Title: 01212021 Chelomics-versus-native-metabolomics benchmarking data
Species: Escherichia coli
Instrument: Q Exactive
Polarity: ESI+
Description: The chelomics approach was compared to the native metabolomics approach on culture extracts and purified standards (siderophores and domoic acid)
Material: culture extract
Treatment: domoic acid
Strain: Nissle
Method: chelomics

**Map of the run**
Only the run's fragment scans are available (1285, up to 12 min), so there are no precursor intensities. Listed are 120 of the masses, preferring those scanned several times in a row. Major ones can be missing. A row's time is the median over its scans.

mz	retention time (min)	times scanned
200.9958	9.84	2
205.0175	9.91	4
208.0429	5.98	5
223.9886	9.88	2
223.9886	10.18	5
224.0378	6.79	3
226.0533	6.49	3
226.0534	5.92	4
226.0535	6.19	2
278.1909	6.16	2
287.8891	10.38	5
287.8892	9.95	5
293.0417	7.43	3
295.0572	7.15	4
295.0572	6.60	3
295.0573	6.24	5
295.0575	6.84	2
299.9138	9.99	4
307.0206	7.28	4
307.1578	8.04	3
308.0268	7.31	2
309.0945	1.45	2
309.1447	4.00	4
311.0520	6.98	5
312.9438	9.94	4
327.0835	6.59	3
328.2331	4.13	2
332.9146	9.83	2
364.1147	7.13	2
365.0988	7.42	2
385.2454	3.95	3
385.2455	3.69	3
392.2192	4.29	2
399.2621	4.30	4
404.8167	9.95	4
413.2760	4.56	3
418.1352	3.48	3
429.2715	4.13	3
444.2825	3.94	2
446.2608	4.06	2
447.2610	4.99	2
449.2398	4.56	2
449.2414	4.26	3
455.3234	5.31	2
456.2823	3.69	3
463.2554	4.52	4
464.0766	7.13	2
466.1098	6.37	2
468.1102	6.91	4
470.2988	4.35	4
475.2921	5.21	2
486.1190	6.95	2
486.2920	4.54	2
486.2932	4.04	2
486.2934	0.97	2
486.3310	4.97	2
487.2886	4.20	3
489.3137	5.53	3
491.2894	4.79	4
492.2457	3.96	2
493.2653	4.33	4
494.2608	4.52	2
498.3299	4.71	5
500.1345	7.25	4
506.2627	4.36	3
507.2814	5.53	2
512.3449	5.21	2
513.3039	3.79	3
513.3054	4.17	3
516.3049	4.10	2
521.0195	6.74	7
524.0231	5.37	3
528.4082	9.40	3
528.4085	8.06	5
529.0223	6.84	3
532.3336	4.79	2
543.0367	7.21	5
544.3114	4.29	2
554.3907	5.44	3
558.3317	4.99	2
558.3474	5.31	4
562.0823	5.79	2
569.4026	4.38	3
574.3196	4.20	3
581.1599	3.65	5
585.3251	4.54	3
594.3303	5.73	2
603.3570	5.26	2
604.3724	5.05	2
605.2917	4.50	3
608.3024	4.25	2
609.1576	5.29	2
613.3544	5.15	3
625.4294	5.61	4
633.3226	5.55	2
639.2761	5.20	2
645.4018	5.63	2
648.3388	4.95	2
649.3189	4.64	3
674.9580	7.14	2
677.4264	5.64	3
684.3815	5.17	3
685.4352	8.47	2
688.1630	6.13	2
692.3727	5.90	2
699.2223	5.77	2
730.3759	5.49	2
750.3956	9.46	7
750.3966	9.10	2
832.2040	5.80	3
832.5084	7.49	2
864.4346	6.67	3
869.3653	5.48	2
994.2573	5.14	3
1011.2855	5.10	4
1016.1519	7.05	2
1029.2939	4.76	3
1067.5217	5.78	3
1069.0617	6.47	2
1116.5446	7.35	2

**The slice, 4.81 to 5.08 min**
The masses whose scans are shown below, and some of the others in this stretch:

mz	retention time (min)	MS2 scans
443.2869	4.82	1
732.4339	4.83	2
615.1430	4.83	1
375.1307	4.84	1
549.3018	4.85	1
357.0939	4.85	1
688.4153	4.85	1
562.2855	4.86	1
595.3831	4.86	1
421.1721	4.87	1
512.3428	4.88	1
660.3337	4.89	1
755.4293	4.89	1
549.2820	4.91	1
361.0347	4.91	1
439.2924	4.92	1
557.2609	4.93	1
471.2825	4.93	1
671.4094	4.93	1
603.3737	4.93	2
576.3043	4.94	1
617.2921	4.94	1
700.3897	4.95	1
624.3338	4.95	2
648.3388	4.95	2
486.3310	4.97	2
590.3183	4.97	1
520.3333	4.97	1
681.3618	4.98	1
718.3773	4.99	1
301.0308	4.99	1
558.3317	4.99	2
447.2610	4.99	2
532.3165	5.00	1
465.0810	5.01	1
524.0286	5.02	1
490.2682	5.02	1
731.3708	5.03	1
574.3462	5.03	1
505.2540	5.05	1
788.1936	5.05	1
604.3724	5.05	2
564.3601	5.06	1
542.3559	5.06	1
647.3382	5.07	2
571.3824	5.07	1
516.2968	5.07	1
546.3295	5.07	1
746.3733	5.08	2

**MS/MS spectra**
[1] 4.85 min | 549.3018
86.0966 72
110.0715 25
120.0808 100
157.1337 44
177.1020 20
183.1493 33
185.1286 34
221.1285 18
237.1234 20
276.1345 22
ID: Small ions: 157.1337 C8H17N2O+, 120.0808 C8H10N+, 86.0966 C5H12N+. Often a marker: 120.0808 (phenylalanine immonium), 86.0966 (leucine or isoleucine immonium); isomers are possible. No confident formula. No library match.

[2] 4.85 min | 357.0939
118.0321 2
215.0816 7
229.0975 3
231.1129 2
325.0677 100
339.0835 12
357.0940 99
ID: Ion C15H21N2O4S2+, likely [M+H]+ of C15H20N2O4S2; structure open.
Assigned peaks:
215.0816 C12H11N2O2+
325.0677 C14H17N2O3S2+ (loss of CH4O)
339.0835 C15H19N2O3S2+ (loss of H2O)
357.0940 C15H21N2O4S2+ precursor
Chance of each structure for C15H20N2O4S2 [M+H]+:
0.07 bisdethiobis(methylthio)gliotoxin, CSC1(CO)C(=O)N2C3C(=CC=CC3O)CC2(SC)C(=O)N1C
0.04 COCCN1C(=S)N(c2ccccc2OC)C2CS(=O)(=O)CC21
0.89 other

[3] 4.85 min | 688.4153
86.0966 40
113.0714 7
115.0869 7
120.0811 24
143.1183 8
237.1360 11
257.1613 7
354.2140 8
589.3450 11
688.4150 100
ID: Ion C33H54N9O7+, likely [M+H]+ of C33H53N9O7; structure open. A better scan would help confirm this.
Assigned peaks:
86.0966 C5H12N+
113.0714 C5H9N2O+
115.0869 C5H11N2O+
120.0811 C8H10N+
143.1183 C7H15N2O+
257.1613 C11H21N4O3+
589.3450 C28H45N8O6+ (loss of C5H9NO)
688.4150 C33H54N9O7+ precursor

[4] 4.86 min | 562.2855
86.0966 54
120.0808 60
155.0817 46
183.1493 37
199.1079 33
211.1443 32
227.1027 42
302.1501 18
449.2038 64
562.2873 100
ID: Ion C27H40N5O8+, likely [M+H]+ of C27H39N5O8; structure open.
Assigned peaks:
86.0966 C5H12N+
120.0808 C8H10N+
155.0817 C7H11N2O2+
183.1493 C10H19N2O+
199.1079 C9H15N2O3+
211.1443 C11H19N2O2+
227.1027 C10H15N2O4+
302.1501 C16H20N3O3+
449.2038 C21H29N4O7+
562.2873 C27H40N5O8+ precursor
Chance of each structure for C27H39N5O8 [M+H]+:
0.07 CC(C)CC(N)C(=O)N1CCCC1C(=O)NCC(=O)NC(Cc1ccccc1)C(=O)NC(CCC(=O)O)C(=O)O (in silico)
0.04 CCC(C)C(N)C(=O)N1CCCC1C(=O)NCC(=O)NC(Cc1ccccc1)C(=O)NC(CCC(=O)O)C(=O)O (in silico)
0.89 other

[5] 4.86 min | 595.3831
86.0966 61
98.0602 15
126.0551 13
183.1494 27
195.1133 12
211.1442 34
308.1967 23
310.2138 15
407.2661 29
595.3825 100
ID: Ion C29H51N6O7+, likely [M+H]+ of C29H50N6O7; structure open.
Assigned peaks:
86.0966 C5H12N+
98.0602 C5H8NO+
126.0551 C6H8NO2+
183.1494 C10H19N2O+
195.1133 C10H15N2O2+
211.1442 C11H19N2O2+
308.1967 C16H26N3O3+
310.2138 C16H28N3O3+
407.2661 C21H35N4O4+
595.3825 C29H51N6O7+ precursor

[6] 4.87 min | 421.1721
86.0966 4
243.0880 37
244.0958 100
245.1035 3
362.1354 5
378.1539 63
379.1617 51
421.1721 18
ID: Ion C19H25N4O7+, likely [M+H]+ of C19H24N4O7; structure open.
Assigned peaks:
86.0966 C5H12N+
243.0880 C12H11N4O2+
244.0958 C12H12N4O2+•
362.1354 C17H20N3O6+ (loss of C2H5NO)
379.1617 C17H23N4O6+ (loss of C2H2O)
421.1721 C19H25N4O7+ precursor
Chance of each structure for C19H24N4O7 [M+H]+:
0.20 CC(=O)N1c2cc(C)c(C)cc2N(CC(O)C(O)C(O)CO)c2[nH]c(=O)[nH]c(=O)c21 (in silico)
0.80 other

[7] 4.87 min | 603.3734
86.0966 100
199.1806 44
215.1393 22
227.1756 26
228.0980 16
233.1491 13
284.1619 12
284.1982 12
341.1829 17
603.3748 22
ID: Ion C27H51N6O9+, likely [M+H]+ of C27H50N6O9; structure open. Class: Carboxylic acids and derivatives.
Assigned peaks:
86.0966 C5H12N+
199.1806 C11H23N2O+
215.1393 C10H19N2O3+
227.1756 C12H23N2O2+
228.0980 C9H14N3O4+
233.1491 C10H21N2O4+
284.1982 C14H26N3O3+
341.1829 C15H25N4O5+
603.3748 C27H51N6O9+ precursor

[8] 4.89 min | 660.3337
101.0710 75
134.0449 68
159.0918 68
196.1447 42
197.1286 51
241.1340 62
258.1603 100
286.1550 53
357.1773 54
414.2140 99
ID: Ion C31H46N7O9+, likely [M+H]+ of C31H45N7O9; structure open.
Assigned peaks:
101.0710 C4H9N2O+
134.0449 C4H8NO4+
159.0918 C10H11N2+
196.1447 C10H18N3O+
197.1286 C10H17N2O2+
241.1340 C15H17N2O+
258.1603 C15H20N3O+
286.1550 C16H20N3O2+
357.1773 C15H25N4O6+
Chance of each structure for C31H45N7O9 [M+H]+:
0.10 CCC(C)C(NC(=O)C(CCC(N)=O)NC(=O)C(NC(=O)C(N)Cc1c[nH]c2ccccc12)C(C)C)C(=O)NC(CC(=O)O)C(=O)O (in silico)
0.90 other

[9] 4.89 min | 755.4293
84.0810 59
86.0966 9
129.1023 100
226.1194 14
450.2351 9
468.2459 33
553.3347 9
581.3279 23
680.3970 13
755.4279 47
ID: Mass differences fit C2H5NO2 to 680.3970. Small ions: 129.1023 C6H13N2O+, 86.0966 C5H12N+, 84.0810 C5H10N+. Often a marker: 84.0810 (lysine or pipecolate immonium); isomers are possible. No confident formula. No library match.

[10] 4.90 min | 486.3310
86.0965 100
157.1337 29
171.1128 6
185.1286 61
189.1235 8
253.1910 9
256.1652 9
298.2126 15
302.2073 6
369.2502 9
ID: Ion C23H44N5O6+, likely [M+H]+ of C23H43N5O6; structure open.
Assigned peaks:
86.0965 C5H12N+
157.1337 C8H17N2O+
171.1128 C8H15N2O2+
185.1286 C9H17N2O2+
189.1235 C8H17N2O3+
253.1910 C14H25N2O2+
256.1652 C12H22N3O3+
298.2126 C15H28N3O3+
302.2073 C14H28N3O4+
369.2502 C18H33N4O4+

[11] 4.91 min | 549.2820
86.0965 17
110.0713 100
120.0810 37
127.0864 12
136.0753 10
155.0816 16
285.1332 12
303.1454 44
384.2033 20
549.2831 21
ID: Ion C29H37N6O5+, likely [M+H]+ of C29H36N6O5; structure open.
Assigned peaks:
86.0965 C5H12N+
110.0713 C5H8N3+
120.0810 C8H10N+
127.0864 C6H11N2O+
136.0753 C8H10NO+
155.0816 C7H11N2O2+
285.1332 C12H19N3O5+•
303.1454 C15H19N4O3+
384.2033 C20H26N5O3+
549.2831 C29H37N6O5+ precursor
Chance of each structure for C29H36N6O5 [M+H]+:
0.13 CC(C)C(NC(=O)C(N)Cc1ccccc1)C(=O)NC(Cc1cnc[nH]1)C(=O)NC(Cc1ccccc1)C(=O)O (in silico)
0.87 other

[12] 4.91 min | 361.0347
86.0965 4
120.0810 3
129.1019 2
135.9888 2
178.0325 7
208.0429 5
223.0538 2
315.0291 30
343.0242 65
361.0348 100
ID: Mass differences fit H2O to 343.0242, CH2O2 to 315.0291. Small ions: 86.0965 C5H12N+. Candidate ion formulas, none certain: C12H13N2O9S+ 0.49. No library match.

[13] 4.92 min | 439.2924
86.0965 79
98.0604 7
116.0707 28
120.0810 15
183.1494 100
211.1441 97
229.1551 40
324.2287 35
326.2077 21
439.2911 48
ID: Ion C22H39N4O5+, likely [M+H]+ of C22H38N4O5; structure open.
Assigned peaks:
86.0965 C5H12N+
98.0604 C5H8NO+
116.0707 C5H10NO2+
120.0810 C8H10N+
183.1494 C10H19N2O+
211.1441 C11H19N2O2+
229.1551 C11H21N2O3+
324.2287 C17H30N3O3+
326.2077 C16H28N3O4+
439.2911 C22H39N4O5+ precursor
Chance of each structure for C22H38N4O5 [M+H]+:
0.07 CC(C)CC(N)C(=O)N1CCCC1C(=O)NC(CC(C)C)C(=O)N1CCCC1C(=O)O (in silico)
0.04 CCC(C)C(N)C(=O)N1CCCC1C(=O)NC(CC(C)C)C(=O)N1CCCC1C(=O)O (in silico)
0.03 CCC(C)C(NC(=O)C1CCCN1C(=O)C(N)CC(C)C)C(=O)N1CCCC1C(=O)O (in silico)
0.86 other

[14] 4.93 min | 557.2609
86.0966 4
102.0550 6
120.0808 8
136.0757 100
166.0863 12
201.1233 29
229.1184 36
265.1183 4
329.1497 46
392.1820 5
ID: Ion C28H37N4O8+, likely [M+H]+ of C28H36N4O8; structure open. Class: Polypeptides.
Assigned peaks:
102.0550 C4H8NO2+
120.0808 C8H10N+
136.0757 C8H10NO+
166.0863 C9H12NO2+
201.1233 C9H17N2O3+
229.1184 C10H17N2O4+
329.1497 C18H21N2O4+
392.1820 C19H26N3O6+
Chance of each structure for C28H36N4O8 [M+H]+:
0.23 CC(C)C(N)C(=O)NC(CCC(=O)O)C(=O)NC(Cc1ccc(O)cc1)C(=O)NC(Cc1ccccc1)C(=O)O
0.77 other

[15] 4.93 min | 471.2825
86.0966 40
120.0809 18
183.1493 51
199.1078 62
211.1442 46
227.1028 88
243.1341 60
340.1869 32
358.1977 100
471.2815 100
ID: Ion C22H39N4O7+, likely [M+H]+ of C22H38N4O7; structure open.
Assigned peaks:
86.0966 C5H12N+
120.0809 C8H10N+
183.1493 C10H19N2O+
199.1078 C9H15N2O3+
211.1442 C11H19N2O2+
227.1028 C10H15N2O4+
243.1341 C11H19N2O4+
340.1869 C16H26N3O5+
358.1977 C16H28N3O6+
471.2815 C22H39N4O7+ precursor

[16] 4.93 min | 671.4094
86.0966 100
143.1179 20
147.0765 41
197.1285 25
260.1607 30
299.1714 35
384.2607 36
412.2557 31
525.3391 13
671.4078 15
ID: Ion C30H55N8O9+, likely [M+H]+ of C30H54N8O9; structure open.
Assigned peaks:
86.0966 C5H12N+
143.1179 C7H15N2O+
147.0765 C5H11N2O3+
197.1285 C10H17N2O2+
525.3391 C25H45N6O6+
671.4078 C30H55N8O9+ precursor

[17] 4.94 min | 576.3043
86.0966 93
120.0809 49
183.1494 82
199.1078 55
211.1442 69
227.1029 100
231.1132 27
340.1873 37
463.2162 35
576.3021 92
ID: Ion C28H42N5O8+, likely [M+H]+ of C28H41N5O8; structure open. Class: Polypeptides.
Assigned peaks:
86.0966 C5H12N+
120.0809 C8H10N+
183.1494 C10H19N2O+
199.1078 C9H15N2O3+
211.1442 C11H19N2O2+
227.1029 C10H15N2O4+
231.1132 C13H15N2O2+
340.1873 C16H26N3O5+
576.3021 C28H42N5O8+ precursor

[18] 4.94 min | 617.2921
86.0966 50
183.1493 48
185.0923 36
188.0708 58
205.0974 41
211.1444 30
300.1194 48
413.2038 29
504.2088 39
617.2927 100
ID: Ion C29H41N6O9+, likely [M+H]+ of C29H40N6O9; structure open.
Assigned peaks:
86.0966 C5H12N+
183.1493 C10H19N2O+
185.0923 C8H13N2O3+
188.0708 C11H10NO2+
205.0974 C11H13N2O2+
211.1444 C11H19N2O2+
300.1194 C12H18N3O6+
413.2038 C18H29N4O7+
504.2088 C23H30N5O8+
617.2927 C29H41N6O9+ precursor
Chance of each structure for C29H40N6O9 [M+H]+:
0.12 CC(C)CC(N)C(=O)N1CCCC1C(=O)NC(CO)C(=O)NC(CC(=O)O)C(=O)NC(Cc1c[nH]c2ccccc12)C(=O)O (in silico)
0.04 CCC(C)C(N)C(=O)N1CCCC1C(=O)NC(CO)C(=O)NC(CC(=O)O)C(=O)NC(Cc1c[nH]c2ccccc12)C(=O)O (in silico)
0.84 other

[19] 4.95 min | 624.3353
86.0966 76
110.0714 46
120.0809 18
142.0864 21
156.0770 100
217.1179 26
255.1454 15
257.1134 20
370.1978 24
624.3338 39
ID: Small ions: 156.0770 C6H10N3O2+, 142.0864 C7H12NO2+, 120.0809 C8H10N+, 110.0714 C5H8N3+, 86.0966 C5H12N+. Often a marker: 120.0809 (phenylalanine immonium), 110.0714 (histidine immonium), 86.0966 (leucine or isoleucine immonium); isomers are possible. No confident formula. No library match.

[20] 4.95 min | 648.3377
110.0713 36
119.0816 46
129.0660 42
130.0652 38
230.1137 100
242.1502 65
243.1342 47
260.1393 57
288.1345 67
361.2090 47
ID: Ion C30H46N7O9+, likely [M+H]+ of C30H45N7O9; structure open.
Assigned peaks:
110.0713 C5H8N3+
119.0816 C4H11N2O2+
129.0660 C5H9N2O2+
130.0652 C9H8N+
230.1137 C9H16N3O4+
242.1502 C11H20N3O3+
243.1342 C11H19N2O4+
260.1393 C14H18N3O2+
288.1345 C15H18N3O3+
361.2090 C15H29N4O6+
Chance of each structure for C30H45N7O9 [M+H]+:
0.10 CC(C)CC(NC(=O)C(CCC(N)=O)NC(=O)C(NC(=O)C(Cc1c[nH]c2ccccc12)NC(=O)C(N)C(C)O)C(C)O)C(=O)O (in silico)
0.90 other

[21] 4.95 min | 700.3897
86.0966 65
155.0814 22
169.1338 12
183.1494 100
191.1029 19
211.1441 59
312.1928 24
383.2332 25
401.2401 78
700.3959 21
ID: Small ions: 169.1338 C9H17N2O+, 86.0966 C5H12N+. Often a marker: 86.0966 (leucine or isoleucine immonium); isomers are possible. No confident formula. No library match.

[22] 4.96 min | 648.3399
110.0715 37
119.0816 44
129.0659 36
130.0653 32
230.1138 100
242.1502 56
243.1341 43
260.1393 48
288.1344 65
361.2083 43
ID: Ion C30H46N7O9+, likely [M+H]+ of C30H45N7O9; structure open.
Assigned peaks:
110.0715 C5H8N3+
119.0816 C4H11N2O2+
129.0659 C5H9N2O2+
130.0653 C9H8N+
230.1138 C9H16N3O4+
242.1502 C11H20N3O3+
243.1341 C11H19N2O4+
260.1393 C14H18N3O2+
288.1344 C15H18N3O3+
361.2083 C15H29N4O6+
Chance of each structure for C30H45N7O9 [M+H]+:
0.10 CC(C)CC(NC(=O)C(CCC(N)=O)NC(=O)C(NC(=O)C(Cc1c[nH]c2ccccc12)NC(=O)C(N)C(C)O)C(C)O)C(=O)O (in silico)
0.90 other

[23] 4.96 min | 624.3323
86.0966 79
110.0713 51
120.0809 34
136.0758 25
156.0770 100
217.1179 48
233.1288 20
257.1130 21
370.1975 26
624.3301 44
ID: Small ions: 156.0770 C6H10N3O2+, 120.0809 C8H10N+, 110.0713 C5H8N3+, 86.0966 C5H12N+. Often a marker: 120.0809 (phenylalanine immonium), 110.0713 (histidine immonium), 86.0966 (leucine or isoleucine immonium); isomers are possible. No confident formula. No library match.

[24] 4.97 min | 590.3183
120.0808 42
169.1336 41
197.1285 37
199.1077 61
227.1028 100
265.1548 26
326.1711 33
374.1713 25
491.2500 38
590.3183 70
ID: Ion C29H44N5O8+, likely [M+H]+ of C29H43N5O8; structure open.
Assigned peaks:
120.0808 C8H10N+
169.1336 C9H17N2O+
197.1285 C10H17N2O2+
199.1077 C9H15N2O3+
227.1028 C10H15N2O4+
265.1548 C14H21N2O3+
326.1711 C15H24N3O5+
374.1713 C19H24N3O5+
491.2500 C24H35N4O7+ (loss of C5H9NO)
590.3183 C29H44N5O8+ precursor
Chance of each structure for C29H43N5O8 [M+H]+:
0.21 CC(C)C(N)C(=O)N1CCCC1C(=O)NC(CCC(=O)O)C(=O)NC(Cc1ccccc1)C(=O)NC(C(=O)O)C(C)C (in silico)
0.79 other

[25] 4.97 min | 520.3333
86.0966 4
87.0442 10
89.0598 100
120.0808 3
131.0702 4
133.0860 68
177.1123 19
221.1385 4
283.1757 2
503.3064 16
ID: [M+NH4]+ of undecaethylene glycol (C22H46O12); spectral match. OCCOCCOCCOCCOCCOCCOCCOCCOCCOCCOCCO Isomers are not excluded.
Assigned peaks:
87.0442 C4H7O2+
89.0598 C4H9O2+ (piece *CCOCCO)
131.0702 C6H11O3+
133.0860 C6H13O3+ (piece *CCOCCOCCO)
177.1123 C8H17O4+ (piece *CCOCCOCCOCCO)
221.1385 C10H21O5+ (piece *CCOCCOCCOCCOCCO)
503.3064 C22H47O12+ (loss of NH3)

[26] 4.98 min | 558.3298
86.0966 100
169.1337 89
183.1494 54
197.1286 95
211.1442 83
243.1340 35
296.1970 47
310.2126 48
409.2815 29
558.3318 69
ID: Ion C26H48N5O6S+, likely [M+H]+ of C26H47N5O6S; structure open.
Assigned peaks:
86.0966 C5H12N+
169.1337 C9H17N2O+
183.1494 C10H19N2O+
197.1286 C10H17N2O2+
211.1442 C11H19N2O2+
243.1340 C11H19N2O4+
296.1970 C15H26N3O3+
310.2126 C16H28N3O3+
409.2815 C21H37N4O4+
558.3318 C26H48N5O6S+ precursor

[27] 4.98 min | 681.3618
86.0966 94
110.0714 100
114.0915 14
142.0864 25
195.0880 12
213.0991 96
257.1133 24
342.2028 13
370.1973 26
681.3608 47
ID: Small ions: 142.0864 C7H12NO2+, 114.0915 C6H12NO+, 110.0714 C5H8N3+, 86.0966 C5H12N+. Often a marker: 110.0714 (histidine immonium), 86.0966 (leucine or isoleucine immonium); isomers are possible. No confident formula. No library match.

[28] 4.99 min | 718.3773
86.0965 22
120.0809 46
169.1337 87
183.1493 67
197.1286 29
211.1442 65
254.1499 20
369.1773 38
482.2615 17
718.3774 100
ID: Ion C34H52N7O10+, likely [M+H]+ of C34H51N7O10; structure open.
Assigned peaks:
86.0965 C5H12N+
120.0809 C8H10N+
169.1337 C9H17N2O+
183.1493 C10H19N2O+
197.1286 C10H17N2O2+
211.1442 C11H19N2O2+
254.1499 C12H20N3O3+
482.2615 C22H36N5O7+
718.3774 C34H52N7O10+ precursor
Chance of each structure for C34H51N7O10 [M+H]+:
0.13 CC(C)CC(N)C(=O)N1CCCC1C(=O)NC(C(=O)NCC(=O)NC(CC(=O)O)C(=O)NC(Cc1ccccc1)C(=O)NC(C)C(=O)O)C(C)C (in silico)
0.87 other

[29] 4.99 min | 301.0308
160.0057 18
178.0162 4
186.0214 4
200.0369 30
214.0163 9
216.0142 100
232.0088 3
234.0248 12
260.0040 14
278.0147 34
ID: Probably not a sample metabolite as such: iron adduct ion, FeC10H17N2O3S+.

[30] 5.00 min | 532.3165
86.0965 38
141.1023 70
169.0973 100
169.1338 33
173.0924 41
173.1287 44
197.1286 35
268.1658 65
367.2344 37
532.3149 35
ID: Small ions: 173.0924 C7H13N2O3+, 169.1338 C9H17N2O+, 86.0965 C5H12N+. Often a marker: 86.0965 (leucine or isoleucine immonium); isomers are possible. Candidate ion formulas, none certain: C32H42N3O4+ 0.14. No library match.

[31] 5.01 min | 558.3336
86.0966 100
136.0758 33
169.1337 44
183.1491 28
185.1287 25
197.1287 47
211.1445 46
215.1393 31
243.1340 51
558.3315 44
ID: Ion C26H48N5O6S+, likely [M+H]+ of C26H47N5O6S; structure open.
Assigned peaks:
86.0966 C5H12N+
136.0758 C8H10NO+
169.1337 C9H17N2O+
183.1491 C10H19N2O+
185.1287 C9H17N2O2+
197.1287 C10H17N2O2+
211.1445 C11H19N2O2+
215.1393 C10H19N2O3+
243.1340 C11H19N2O4+
558.3315 C26H48N5O6S+ precursor

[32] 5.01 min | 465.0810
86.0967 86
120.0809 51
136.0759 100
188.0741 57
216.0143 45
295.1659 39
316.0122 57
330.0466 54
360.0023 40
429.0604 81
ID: C17H19BrFN8O2+ fits the precursor's mass; [M+H]+ of C17H18BrFN8O2. Structure not assigned.
Assigned peaks:
86.0967 C5H12N+
120.0809 C8H10N+
136.0759 C8H10NO+
188.0741 C11H9FN2+•
295.1659 C16H19N6+
330.0466 C10H14BrFN7+
429.0604 C17H15BrFN8+ (loss of 2 H2O)

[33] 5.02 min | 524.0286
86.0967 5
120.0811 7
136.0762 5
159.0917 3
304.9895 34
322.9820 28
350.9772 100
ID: Small ions: 136.0762 C8H10NO+, 120.0811 C8H10N+. No confident formula. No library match.

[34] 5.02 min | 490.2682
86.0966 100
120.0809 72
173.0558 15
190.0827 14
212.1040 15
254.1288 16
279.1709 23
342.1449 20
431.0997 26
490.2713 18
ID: Ion C24H36N5O6+, likely [M+H]+ of C24H35N5O6; structure open.
Assigned peaks:
86.0966 C5H12N+
120.0809 C8H10N+
173.0558 C6H9N2O4+
190.0827 C6H12N3O4+
212.1040 C9H14N3O3+
254.1288 C15H16N3O+
279.1709 C15H23N2O3+
342.1449 C18H20N3O4+
490.2713 C24H36N5O6+ precursor

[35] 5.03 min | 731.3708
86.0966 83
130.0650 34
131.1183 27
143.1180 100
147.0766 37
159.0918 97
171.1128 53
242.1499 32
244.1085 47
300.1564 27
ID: Ion C34H51N8O10+, likely [M+H]+ of C34H50N8O10; structure open. Class: Polypeptides.
Assigned peaks:
86.0966 C5H12N+
130.0650 C9H8N+
131.1183 C6H15N2O+
143.1180 C7H15N2O+
147.0766 C5H11N2O3+
159.0918 C10H11N2+
171.1128 C8H15N2O2+
242.1499 C11H20N3O3+
244.1085 C13H14N3O2+

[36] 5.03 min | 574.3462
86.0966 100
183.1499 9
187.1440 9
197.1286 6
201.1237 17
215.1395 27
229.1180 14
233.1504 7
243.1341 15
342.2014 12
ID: Small ions: 86.0966 C5H12N+. Often a marker: 86.0966 (leucine or isoleucine immonium); isomers are possible. Candidate ion formulas, none certain: C31H48N3O7+ 0.26. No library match.

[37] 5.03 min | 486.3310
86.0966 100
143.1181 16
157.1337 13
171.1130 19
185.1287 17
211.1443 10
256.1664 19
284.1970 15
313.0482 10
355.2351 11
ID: Ion C23H44N5O6+, likely [M+H]+ of C23H43N5O6; structure open.
Assigned peaks:
86.0966 C5H12N+
143.1181 C7H15N2O+
157.1337 C8H17N2O+
171.1130 C8H15N2O2+
185.1287 C9H17N2O2+
211.1443 C11H19N2O2+
256.1664 C12H22N3O3+
284.1970 C14H26N3O3+
355.2351 C17H31N4O4+

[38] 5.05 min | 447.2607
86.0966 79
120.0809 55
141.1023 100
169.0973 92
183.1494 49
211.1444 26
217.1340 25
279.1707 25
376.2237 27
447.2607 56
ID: Ion C23H35N4O5+, likely [M+H]+ of C23H34N4O5; structure open.
Assigned peaks:
86.0966 C5H12N+
120.0809 C8H10N+
141.1023 C7H13N2O+
169.0973 C8H13N2O2+
183.1494 C10H19N2O+
211.1444 C11H19N2O2+
217.1340 C13H17N2O+
279.1707 C15H23N2O3+
376.2237 C20H30N3O4+ (loss of C3H5NO)
447.2607 C23H35N4O5+ precursor

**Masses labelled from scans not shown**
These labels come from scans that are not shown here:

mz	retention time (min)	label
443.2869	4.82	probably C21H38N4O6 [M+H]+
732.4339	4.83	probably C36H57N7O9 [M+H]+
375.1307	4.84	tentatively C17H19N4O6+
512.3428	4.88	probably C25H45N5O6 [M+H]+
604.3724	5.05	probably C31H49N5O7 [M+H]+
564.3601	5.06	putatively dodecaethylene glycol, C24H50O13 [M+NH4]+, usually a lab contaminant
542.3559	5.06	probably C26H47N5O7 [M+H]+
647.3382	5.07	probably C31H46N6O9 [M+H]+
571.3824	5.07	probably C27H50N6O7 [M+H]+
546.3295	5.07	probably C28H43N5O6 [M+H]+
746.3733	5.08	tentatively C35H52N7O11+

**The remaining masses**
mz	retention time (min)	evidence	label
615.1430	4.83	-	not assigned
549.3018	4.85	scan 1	not assigned
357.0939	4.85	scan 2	probably C15H20N2O4S2 [M+H]+
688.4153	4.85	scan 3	probably C33H53N9O7 [M+H]+
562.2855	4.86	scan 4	probably C27H39N5O8 [M+H]+
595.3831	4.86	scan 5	probably C29H50N6O7 [M+H]+
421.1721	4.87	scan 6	probably C19H24N4O7 [M+H]+
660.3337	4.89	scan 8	probably C31H45N7O9 [M+H]+
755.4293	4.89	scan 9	not assigned
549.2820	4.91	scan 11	probably C29H36N6O5 [M+H]+
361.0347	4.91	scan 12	not assigned
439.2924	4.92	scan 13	probably C22H38N4O5 [M+H]+
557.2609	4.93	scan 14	probably C28H36N4O8 [M+H]+
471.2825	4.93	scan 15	probably C22H38N4O7 [M+H]+
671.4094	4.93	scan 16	probably C30H54N8O9 [M+H]+
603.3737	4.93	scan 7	probably C27H50N6O9 [M+H]+
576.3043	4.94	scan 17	probably C28H41N5O8 [M+H]+
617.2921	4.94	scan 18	probably C29H40N6O9 [M+H]+
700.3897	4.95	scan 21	not assigned
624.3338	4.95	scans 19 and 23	not assigned
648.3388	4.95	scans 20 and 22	probably C30H45N7O9 [M+H]+
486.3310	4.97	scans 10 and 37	probably C23H43N5O6 [M+H]+
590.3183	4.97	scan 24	probably C29H43N5O8 [M+H]+
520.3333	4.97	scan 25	putatively undecaethylene glycol, C22H46O12 [M+NH4]+, usually a lab contaminant
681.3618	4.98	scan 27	not assigned
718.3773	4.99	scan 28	probably C34H51N7O10 [M+H]+
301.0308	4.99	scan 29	probably an iron adduct ion
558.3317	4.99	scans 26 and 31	probably C26H47N5O6S [M+H]+
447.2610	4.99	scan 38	probably C23H34N4O5 [M+H]+
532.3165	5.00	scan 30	not assigned
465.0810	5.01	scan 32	probably C17H18BrFN8O2 [M+H]+
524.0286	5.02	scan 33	not assigned
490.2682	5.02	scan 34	probably C24H35N5O6 [M+H]+
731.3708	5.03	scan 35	probably C34H50N8O10 [M+H]+
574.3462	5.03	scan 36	not assigned
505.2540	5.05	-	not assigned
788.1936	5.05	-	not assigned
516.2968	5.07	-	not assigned